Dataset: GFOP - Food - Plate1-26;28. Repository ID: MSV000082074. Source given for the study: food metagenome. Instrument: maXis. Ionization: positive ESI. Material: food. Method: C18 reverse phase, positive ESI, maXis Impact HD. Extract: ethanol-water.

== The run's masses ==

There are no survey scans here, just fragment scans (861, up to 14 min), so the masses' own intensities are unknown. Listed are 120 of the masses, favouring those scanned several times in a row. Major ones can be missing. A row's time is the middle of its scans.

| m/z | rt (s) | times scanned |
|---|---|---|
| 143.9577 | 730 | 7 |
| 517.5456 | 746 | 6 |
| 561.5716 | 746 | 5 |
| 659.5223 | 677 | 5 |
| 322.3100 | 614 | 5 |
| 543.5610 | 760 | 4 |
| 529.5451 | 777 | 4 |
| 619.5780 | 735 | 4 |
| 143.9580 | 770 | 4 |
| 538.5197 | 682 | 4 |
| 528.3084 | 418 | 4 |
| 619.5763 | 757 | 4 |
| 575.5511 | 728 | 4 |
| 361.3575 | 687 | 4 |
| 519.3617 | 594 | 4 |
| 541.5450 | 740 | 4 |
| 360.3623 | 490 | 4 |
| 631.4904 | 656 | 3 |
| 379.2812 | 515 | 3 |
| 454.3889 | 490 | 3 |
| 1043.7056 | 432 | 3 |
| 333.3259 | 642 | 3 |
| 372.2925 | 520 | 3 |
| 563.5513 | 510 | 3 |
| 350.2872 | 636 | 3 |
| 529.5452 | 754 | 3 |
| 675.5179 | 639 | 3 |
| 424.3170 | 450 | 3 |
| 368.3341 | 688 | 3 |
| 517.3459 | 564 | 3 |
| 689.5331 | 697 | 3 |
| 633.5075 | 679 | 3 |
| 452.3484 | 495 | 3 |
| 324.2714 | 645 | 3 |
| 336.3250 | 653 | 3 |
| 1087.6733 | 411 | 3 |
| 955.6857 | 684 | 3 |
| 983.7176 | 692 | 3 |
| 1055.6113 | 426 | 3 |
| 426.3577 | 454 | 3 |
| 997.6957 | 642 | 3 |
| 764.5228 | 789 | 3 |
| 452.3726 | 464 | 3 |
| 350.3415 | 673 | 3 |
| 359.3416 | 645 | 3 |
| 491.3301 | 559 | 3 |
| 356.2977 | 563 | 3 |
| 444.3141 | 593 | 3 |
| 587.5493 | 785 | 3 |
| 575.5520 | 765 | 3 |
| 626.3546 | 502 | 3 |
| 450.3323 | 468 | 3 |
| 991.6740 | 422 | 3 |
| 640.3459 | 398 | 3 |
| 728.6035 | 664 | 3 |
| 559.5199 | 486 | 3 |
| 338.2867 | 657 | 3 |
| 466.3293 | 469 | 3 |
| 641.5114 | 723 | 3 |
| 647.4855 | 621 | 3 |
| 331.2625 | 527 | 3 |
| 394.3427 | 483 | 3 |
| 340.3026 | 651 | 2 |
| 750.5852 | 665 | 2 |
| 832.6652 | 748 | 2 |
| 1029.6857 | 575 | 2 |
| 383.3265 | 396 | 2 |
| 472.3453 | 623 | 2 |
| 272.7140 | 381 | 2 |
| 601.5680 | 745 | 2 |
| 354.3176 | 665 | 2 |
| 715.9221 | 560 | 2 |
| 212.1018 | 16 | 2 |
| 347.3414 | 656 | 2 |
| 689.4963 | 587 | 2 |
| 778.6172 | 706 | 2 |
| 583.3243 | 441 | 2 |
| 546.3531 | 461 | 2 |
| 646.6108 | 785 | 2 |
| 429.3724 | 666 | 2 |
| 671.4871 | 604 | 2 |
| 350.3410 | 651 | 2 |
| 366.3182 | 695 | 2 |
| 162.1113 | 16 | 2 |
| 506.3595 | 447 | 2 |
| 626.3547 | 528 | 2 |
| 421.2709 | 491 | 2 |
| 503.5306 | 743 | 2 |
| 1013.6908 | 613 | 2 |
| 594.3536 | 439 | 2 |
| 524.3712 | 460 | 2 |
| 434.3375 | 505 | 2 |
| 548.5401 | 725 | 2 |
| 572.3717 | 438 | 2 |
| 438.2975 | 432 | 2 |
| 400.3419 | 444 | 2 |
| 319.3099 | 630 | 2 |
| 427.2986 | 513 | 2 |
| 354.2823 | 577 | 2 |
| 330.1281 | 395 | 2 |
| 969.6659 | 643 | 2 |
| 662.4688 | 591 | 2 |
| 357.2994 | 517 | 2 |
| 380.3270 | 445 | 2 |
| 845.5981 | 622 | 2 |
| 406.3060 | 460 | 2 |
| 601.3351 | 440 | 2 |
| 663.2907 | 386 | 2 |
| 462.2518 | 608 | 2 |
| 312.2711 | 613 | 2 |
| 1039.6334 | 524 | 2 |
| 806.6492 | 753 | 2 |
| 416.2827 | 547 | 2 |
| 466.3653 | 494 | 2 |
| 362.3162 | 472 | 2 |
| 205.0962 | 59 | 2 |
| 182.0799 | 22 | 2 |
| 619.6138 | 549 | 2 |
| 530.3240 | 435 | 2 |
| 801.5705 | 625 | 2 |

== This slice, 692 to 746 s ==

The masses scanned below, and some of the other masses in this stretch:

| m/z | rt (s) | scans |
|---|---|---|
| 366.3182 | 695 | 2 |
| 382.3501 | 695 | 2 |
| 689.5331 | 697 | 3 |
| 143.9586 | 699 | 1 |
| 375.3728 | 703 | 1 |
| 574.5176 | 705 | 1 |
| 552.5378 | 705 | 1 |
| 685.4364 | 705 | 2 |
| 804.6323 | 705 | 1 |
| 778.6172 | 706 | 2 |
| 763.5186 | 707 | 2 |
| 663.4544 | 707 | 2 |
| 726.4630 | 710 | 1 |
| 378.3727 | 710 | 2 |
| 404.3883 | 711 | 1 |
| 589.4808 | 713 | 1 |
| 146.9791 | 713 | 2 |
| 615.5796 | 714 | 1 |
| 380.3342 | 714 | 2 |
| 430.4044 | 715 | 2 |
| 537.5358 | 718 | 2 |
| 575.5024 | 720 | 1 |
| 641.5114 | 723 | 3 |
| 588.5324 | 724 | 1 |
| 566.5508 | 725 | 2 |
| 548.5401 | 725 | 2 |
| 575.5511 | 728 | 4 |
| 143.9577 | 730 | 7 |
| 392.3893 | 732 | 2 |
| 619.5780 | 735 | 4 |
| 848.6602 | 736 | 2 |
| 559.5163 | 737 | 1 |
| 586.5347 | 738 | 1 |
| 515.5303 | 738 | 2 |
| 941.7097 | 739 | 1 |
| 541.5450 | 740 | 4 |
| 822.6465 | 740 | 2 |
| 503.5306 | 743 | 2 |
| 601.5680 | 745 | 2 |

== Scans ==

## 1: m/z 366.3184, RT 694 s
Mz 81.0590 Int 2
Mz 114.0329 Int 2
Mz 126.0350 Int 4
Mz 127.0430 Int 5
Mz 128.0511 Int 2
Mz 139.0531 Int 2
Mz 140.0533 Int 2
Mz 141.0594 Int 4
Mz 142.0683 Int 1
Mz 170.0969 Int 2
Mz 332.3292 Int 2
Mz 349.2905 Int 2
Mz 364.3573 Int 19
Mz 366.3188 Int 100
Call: Precursor loses NH3 to 349.2905, H2S to 332.3292. No formula scored well. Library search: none.

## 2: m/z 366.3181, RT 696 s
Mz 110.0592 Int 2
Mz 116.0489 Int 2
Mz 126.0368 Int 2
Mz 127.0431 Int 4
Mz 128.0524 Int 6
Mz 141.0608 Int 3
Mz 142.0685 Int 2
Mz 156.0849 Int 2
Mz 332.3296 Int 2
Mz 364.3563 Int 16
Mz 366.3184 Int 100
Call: Precursor loses H2S to 332.3296. By mass alone: 116.0489 C8H6N+. No formula scored well. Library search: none.

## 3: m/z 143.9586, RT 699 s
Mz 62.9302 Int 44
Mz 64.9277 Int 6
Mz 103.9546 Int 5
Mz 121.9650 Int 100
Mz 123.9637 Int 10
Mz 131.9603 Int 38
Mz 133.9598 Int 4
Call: Reads as inorganic or metal-containing ion. (p = 0.80)

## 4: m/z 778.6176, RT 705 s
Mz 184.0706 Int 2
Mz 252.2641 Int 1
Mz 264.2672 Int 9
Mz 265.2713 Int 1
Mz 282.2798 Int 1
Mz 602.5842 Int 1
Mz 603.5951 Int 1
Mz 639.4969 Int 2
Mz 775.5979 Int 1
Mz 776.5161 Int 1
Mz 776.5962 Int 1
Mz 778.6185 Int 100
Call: Likely the lipid HexCer 40:4;O2 (C46H83NO8, [M+H]+). (p = 0.79).
Peaks:
- 264.2672 C18H34N+
- 602.5842 C40H76NO2+
- 778.6185 C46H84NO8+ (precursor)

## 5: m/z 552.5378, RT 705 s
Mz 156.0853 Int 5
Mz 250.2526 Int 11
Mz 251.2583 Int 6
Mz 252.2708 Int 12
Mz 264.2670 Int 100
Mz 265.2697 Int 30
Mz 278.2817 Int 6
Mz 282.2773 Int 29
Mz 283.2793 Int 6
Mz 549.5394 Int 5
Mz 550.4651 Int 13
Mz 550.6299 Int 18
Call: Cer 18:1;O2/17:0, C35H69NO3, [M+H]+; ceramide by its class-specific fragments.
Peaks:
- 250.2526 C17H32N+
- 264.2670 C18H34N+
- 278.2817 C19H36N+
- 282.2773 C18H36NO+

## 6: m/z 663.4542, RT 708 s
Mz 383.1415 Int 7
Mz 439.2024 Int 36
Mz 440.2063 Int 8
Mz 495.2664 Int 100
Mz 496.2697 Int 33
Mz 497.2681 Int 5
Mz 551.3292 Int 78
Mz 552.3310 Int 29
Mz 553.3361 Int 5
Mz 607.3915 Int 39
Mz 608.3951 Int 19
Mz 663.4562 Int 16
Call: [M+H]+ of C42H63O4P, probably Tris(2,4-di-tert-butylphenyl)phosphate, CC(C)(C)c1ccc(OP(=O)(Oc2ccc(C(C)(C)C)cc2C(C)(C)C)Oc2ccc(C(C)(C)C)cc2C(C)(C)C)c(C(C)(C)C)c1.

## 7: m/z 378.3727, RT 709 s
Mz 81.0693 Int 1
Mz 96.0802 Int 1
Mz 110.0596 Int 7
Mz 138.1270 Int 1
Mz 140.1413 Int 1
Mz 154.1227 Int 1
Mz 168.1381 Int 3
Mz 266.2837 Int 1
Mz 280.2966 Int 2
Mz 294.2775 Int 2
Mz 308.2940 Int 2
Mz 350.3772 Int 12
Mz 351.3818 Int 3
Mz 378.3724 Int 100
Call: Precursor loses CO to 350.3772. Candidate ion formulas, none certain: C25H48NO+, score 0.72. Top candidate: [M+H]+ of C25H47NO. Assuming C25H48NO+: fragments: 350.3772 C24H48N+, 308.2940 C20H38NO+, 294.2775 C19H36NO+, 266.2837 C18H36N+, 168.1381 C10H18NO+, 154.1227 C9H16NO+, 138.1270 C9H16N+, 110.0596 C6H8NO+, 96.0802 C6H10N+, 81.0693 C6H9+. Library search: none.

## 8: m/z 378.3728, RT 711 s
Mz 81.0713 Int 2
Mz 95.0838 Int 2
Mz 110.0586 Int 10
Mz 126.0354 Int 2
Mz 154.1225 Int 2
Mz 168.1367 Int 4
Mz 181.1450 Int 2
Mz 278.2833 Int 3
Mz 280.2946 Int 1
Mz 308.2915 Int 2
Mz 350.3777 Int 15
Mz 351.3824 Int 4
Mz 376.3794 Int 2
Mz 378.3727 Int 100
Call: Candidate ion formulas, none certain: C25H48NO+, score 0.82. Top candidate: [M+H]+ of C25H47NO. Assuming C25H48NO+: assigned ions: 350.3777 C24H48N+, 308.2915 C20H38NO+, 278.2833 C19H36N+, 168.1367 C10H18NO+, 154.1225 C9H16NO+, 110.0586 C6H8NO+. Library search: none.

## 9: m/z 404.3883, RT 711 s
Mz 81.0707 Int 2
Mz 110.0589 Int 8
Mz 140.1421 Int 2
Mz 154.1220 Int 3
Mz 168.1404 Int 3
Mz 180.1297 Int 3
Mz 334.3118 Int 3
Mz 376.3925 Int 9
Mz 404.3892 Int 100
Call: Precursor loses CO to 376.3925. By mass alone: 154.1220 C9H16NO+, 140.1421 C9H18N+. No formula scored well. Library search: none.

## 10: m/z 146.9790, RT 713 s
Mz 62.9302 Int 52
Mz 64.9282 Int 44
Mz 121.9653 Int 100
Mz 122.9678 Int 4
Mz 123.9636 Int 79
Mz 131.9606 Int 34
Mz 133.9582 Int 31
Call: Reads as inorganic or metal-containing ion. (p = 0.80)

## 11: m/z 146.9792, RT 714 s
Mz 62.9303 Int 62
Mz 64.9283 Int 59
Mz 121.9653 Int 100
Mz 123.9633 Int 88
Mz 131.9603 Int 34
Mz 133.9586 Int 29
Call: Reads as inorganic or metal-containing ion. (p = 0.80)

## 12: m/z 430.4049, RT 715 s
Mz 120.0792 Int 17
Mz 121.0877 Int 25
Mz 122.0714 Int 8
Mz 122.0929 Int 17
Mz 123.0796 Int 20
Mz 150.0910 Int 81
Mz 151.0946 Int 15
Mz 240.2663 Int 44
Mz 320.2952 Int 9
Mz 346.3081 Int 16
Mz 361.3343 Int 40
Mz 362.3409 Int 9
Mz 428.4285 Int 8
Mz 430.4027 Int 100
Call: Precursor loses C5H8 to 362.3409. By mass alone: 150.0910 C9H12NO+, 120.0792 C8H10N+. Possible markers: 120.0792 (phenylalanine immonium). No formula scored well. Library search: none.

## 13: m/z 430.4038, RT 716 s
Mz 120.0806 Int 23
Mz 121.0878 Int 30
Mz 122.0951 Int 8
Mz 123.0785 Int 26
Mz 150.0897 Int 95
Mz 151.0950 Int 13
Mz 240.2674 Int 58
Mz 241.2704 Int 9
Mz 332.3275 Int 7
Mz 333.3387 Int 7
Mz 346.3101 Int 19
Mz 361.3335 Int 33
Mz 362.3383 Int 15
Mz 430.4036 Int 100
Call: Level 4: C29H51NO | [M+H]+.
Peaks:
- 120.0806 C8H10N+
- 121.0878 C8H11N+•
- 122.0951 C8H12N+
- 150.0897 C9H12NO+
- 240.2674 C16H34N+
- 332.3275 C23H42N+
- 346.3101 C23H40NO+
- 361.3335 C24H43NO+•
- 430.4036 C29H52NO+ (precursor)

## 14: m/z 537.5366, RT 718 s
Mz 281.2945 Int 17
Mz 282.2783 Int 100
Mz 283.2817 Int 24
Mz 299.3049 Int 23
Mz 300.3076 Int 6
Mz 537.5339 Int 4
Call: [M+H]+ of C34H68N2O2; a weak lead is N-[2-(hexadecanoylamino)ethyl]hexadecanamide, CCCCCCCCCCCCCCCC(=O)NCCNC(=O)CCCCCCCCCCCCCCC or something close to it. (p = 0.68).
Peaks:
- 281.2945 C18H37N2+
- 282.2783 C18H36NO+
- 299.3049 C18H39N2O+
- 537.5339 C34H69N2O2+ (precursor)

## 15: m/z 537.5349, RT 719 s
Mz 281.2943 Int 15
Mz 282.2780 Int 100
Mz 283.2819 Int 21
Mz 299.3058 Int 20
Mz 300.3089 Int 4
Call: [M+H]+ of C34H68N2O2; a weak lead is N-[2-(hexadecanoylamino)ethyl]hexadecanamide, CCCCCCCCCCCCCCCC(=O)NCCNC(=O)CCCCCCCCCCCCCCC or something close to it. (p = 0.68). Class: Fatty Acyls.
Peaks:
- 281.2943 C18H37N2+
- 282.2780 C18H36NO+

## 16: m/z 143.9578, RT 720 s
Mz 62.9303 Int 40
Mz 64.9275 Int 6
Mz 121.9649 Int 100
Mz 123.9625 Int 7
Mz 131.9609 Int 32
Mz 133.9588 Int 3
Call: Reads as inorganic or metal-containing ion. (p = 0.80)

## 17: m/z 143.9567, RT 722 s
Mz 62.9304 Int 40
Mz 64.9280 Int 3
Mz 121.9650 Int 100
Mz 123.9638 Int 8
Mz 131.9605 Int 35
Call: Reads as inorganic or metal-containing ion. (p = 0.80)

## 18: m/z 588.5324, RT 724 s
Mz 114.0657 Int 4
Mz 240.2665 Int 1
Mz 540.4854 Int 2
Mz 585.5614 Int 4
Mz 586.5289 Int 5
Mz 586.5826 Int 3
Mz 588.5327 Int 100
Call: Tentative composition C38H70NO3+. A better scan would help confirm this.

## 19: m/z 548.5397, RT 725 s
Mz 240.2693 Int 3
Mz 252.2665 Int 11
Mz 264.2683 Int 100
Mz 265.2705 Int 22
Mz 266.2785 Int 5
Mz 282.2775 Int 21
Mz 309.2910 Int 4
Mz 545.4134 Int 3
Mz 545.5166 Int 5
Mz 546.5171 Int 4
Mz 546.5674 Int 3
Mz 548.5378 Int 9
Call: Cer 18:1;O2/18:0, C36H71NO3, [M+H-H2O]+; ceramide by its class-specific fragments.
Peaks:
- 252.2665 C17H34N+
- 264.2683 C18H34N+
- 282.2775 C18H36NO+
- 548.5378 C36H70NO2+ (precursor)

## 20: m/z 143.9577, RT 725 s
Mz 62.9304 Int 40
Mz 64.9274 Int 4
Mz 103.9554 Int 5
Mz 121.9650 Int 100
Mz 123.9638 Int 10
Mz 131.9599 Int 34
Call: Reads as inorganic or metal-containing ion. (p = 0.80)

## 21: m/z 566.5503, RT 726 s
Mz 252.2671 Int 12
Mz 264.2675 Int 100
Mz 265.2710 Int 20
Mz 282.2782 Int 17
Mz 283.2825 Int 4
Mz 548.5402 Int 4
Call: Elutes with scan 19, and together they fit one molecule, C36H71NO3, as [M+H-H2O]+ there and [M+H]+ here. Level 3: Cer 18:1;O2/18:0 | C36H71NO3 | [M+H]+.
Peaks:
- 252.2671 C17H34N+
- 264.2675 C18H34N+
- 282.2782 C18H36NO+

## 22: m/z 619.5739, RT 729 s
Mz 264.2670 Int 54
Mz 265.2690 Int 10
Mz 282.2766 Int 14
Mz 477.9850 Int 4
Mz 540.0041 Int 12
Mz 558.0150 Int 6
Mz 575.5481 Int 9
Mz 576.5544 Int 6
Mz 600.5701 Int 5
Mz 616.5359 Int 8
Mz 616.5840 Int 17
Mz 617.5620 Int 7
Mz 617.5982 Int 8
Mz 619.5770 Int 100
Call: Reads as inorganic or metal-containing ion. A better scan would help confirm this. (p = 0.78)

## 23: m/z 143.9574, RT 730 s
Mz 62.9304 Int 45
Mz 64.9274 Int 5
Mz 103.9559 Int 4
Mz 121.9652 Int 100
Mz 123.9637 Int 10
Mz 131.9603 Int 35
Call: Reads as inorganic or metal-containing ion. (p = 0.80)

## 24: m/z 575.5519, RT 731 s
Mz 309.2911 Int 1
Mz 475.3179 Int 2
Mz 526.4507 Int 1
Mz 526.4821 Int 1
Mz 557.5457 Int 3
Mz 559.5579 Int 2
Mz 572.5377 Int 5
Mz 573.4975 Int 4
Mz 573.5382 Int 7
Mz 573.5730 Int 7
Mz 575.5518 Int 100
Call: Reads as inorganic or metal-containing ion. (p = 0.65)

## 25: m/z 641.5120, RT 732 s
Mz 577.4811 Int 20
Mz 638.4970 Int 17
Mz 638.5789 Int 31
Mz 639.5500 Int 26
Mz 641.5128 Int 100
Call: Reads as inorganic or metal-containing ion. (p = 0.65)

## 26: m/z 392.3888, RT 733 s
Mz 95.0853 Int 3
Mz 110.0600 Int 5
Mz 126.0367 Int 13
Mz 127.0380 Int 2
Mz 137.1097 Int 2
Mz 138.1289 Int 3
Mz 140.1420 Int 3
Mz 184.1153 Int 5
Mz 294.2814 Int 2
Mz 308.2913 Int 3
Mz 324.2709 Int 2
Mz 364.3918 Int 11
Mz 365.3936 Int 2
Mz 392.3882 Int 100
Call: Precursor loses CO to 364.3918. By mass alone: 140.1420 C9H18N+, 110.0600 C6H8NO+, 95.0853 C7H11+. No formula scored well. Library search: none.

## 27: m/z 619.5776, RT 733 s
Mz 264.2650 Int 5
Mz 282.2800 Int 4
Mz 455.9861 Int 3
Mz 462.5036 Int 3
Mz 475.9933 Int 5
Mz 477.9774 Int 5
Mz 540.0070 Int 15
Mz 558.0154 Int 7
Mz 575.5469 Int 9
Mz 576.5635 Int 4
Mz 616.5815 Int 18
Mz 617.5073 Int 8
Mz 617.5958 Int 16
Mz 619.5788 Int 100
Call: Reads as inorganic or metal-containing ion. (p = 0.80)

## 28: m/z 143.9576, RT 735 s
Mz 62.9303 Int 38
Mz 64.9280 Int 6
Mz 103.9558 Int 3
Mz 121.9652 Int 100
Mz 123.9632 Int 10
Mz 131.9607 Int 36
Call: Reads as inorganic or metal-containing ion. (p = 0.80)

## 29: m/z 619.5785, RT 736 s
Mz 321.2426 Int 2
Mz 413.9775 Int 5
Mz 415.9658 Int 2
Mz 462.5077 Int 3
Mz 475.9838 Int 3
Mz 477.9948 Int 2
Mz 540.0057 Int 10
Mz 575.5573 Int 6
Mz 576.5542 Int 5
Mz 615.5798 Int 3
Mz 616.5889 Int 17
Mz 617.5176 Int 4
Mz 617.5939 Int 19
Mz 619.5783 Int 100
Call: Reads as inorganic or metal-containing ion. (p = 0.80)

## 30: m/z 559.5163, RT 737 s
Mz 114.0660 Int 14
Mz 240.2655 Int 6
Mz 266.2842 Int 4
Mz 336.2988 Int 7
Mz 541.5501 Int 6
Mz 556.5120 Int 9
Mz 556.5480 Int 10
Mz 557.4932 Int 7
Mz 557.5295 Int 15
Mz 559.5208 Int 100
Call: Reads as inorganic or metal-containing ion. A better scan would help confirm this. (p = 0.76)

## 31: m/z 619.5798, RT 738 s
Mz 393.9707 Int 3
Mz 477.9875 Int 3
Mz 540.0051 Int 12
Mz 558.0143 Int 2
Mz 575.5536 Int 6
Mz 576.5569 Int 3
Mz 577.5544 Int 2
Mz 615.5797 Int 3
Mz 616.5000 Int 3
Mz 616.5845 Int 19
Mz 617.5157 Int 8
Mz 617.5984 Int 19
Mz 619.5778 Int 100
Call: Reads as inorganic or metal-containing ion. (p = 0.80)

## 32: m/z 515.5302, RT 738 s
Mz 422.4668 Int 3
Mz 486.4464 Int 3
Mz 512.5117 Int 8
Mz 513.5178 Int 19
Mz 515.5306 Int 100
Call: Reads as inorganic or metal-containing ion. (p = 0.65)

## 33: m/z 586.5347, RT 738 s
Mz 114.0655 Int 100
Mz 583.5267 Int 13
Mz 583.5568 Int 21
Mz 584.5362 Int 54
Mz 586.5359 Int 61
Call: Reads as inorganic or metal-containing ion. (p = 0.65)

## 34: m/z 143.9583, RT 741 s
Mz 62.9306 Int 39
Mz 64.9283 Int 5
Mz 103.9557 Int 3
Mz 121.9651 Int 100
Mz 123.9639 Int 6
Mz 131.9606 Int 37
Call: Reads as inorganic or metal-containing ion. (p = 0.80)

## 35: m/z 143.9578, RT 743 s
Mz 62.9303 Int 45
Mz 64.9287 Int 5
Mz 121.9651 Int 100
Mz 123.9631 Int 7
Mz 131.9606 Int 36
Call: Reads as inorganic or metal-containing ion. (p = 0.80)

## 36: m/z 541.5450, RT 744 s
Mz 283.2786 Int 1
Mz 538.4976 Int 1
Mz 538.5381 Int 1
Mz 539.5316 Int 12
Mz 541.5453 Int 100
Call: Reads as inorganic or metal-containing ion. (p = 0.65)

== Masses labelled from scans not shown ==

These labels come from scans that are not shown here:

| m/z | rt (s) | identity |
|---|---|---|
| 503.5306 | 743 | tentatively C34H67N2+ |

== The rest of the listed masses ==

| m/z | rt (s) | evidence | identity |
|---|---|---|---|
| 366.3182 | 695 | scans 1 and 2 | unlabelled |
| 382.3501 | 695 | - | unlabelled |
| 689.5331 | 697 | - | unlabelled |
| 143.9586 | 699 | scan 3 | probably an inorganic or metal-containing ion |
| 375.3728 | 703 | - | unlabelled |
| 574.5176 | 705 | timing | probably [M+Na]+ of the molecule that gives 552.5378 (Cer 18:1;O2/17:0) |
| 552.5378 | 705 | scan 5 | Cer 18:1;O2/17:0, C35H69NO3 [M+H]+ |
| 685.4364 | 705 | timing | probably [M+Na]+ of the molecule that gives 663.4544 (likely Tris(2,4-di-tert-butylphenyl)phosphate), usually a lab contaminant |
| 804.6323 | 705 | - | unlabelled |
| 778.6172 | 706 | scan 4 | likely HexCer 40:4;O2, C46H83NO8 [M+H]+ |
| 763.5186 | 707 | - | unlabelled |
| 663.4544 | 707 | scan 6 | likely Tris(2,4-di-tert-butylphenyl)phosphate, C42H63O4P [M+H]+, usually a lab contaminant |
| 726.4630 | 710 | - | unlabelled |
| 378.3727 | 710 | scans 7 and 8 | unlabelled |
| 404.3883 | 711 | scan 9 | unlabelled |
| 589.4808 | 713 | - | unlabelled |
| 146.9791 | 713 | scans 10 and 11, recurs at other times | probably an inorganic or metal-containing ion (perhaps background, or a peak's tail) |
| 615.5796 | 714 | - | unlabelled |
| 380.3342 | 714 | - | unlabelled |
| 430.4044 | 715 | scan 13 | probably C29H51NO [M+H]+ |
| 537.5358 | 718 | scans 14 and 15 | tentatively N-[2-(hexadecanoylamino)ethyl]hexadecanamide or an isomer, C34H68N2O2 [M+H]+, usually a lab contaminant |
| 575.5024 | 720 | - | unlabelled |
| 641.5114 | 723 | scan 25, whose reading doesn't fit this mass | unlabelled |
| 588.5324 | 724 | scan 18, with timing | tentatively C38H70NO3+, though it may just be [M+Na]+ of the molecule that gives 566.5508 (Cer 18:1;O2/18:0) |
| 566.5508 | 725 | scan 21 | Cer 18:1;O2/18:0, C36H71NO3 [M+H]+ |
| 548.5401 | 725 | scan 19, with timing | probably [M+H-H2O]+ of the molecule that gives 566.5508 (Cer 18:1;O2/18:0) |
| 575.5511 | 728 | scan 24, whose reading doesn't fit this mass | unlabelled |
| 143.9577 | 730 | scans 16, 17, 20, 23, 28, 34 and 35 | probably an inorganic or metal-containing ion |
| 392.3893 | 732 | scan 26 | unlabelled |
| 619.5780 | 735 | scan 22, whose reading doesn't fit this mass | unlabelled |
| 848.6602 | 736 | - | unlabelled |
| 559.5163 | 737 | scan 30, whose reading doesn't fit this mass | unlabelled |
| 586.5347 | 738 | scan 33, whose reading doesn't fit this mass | unlabelled |
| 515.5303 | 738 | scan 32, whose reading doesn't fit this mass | unlabelled |
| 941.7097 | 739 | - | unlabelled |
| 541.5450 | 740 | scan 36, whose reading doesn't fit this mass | unlabelled |
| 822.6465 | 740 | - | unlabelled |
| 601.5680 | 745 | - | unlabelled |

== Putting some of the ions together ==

- At 705 s, 2 masses probably come from one molecule, Cer 18:1;O2/17:0 (C35H69NO3): 552.5378 [M+H]+ and 574.5176 [M+Na]+.
- At 707 s, 2 masses probably come from one molecule, likely Tris(2,4-di-tert-butylphenyl)phosphate (C42H63O4P), usually a lab contaminant: 663.4544 [M+H]+ and 685.4364 [M+Na]+.
- At 725 s, 2 masses probably come from one molecule, Cer 18:1;O2/18:0 (C36H71NO3): 566.5508 [M+H]+ and 548.5401 [M+H-H2O]+.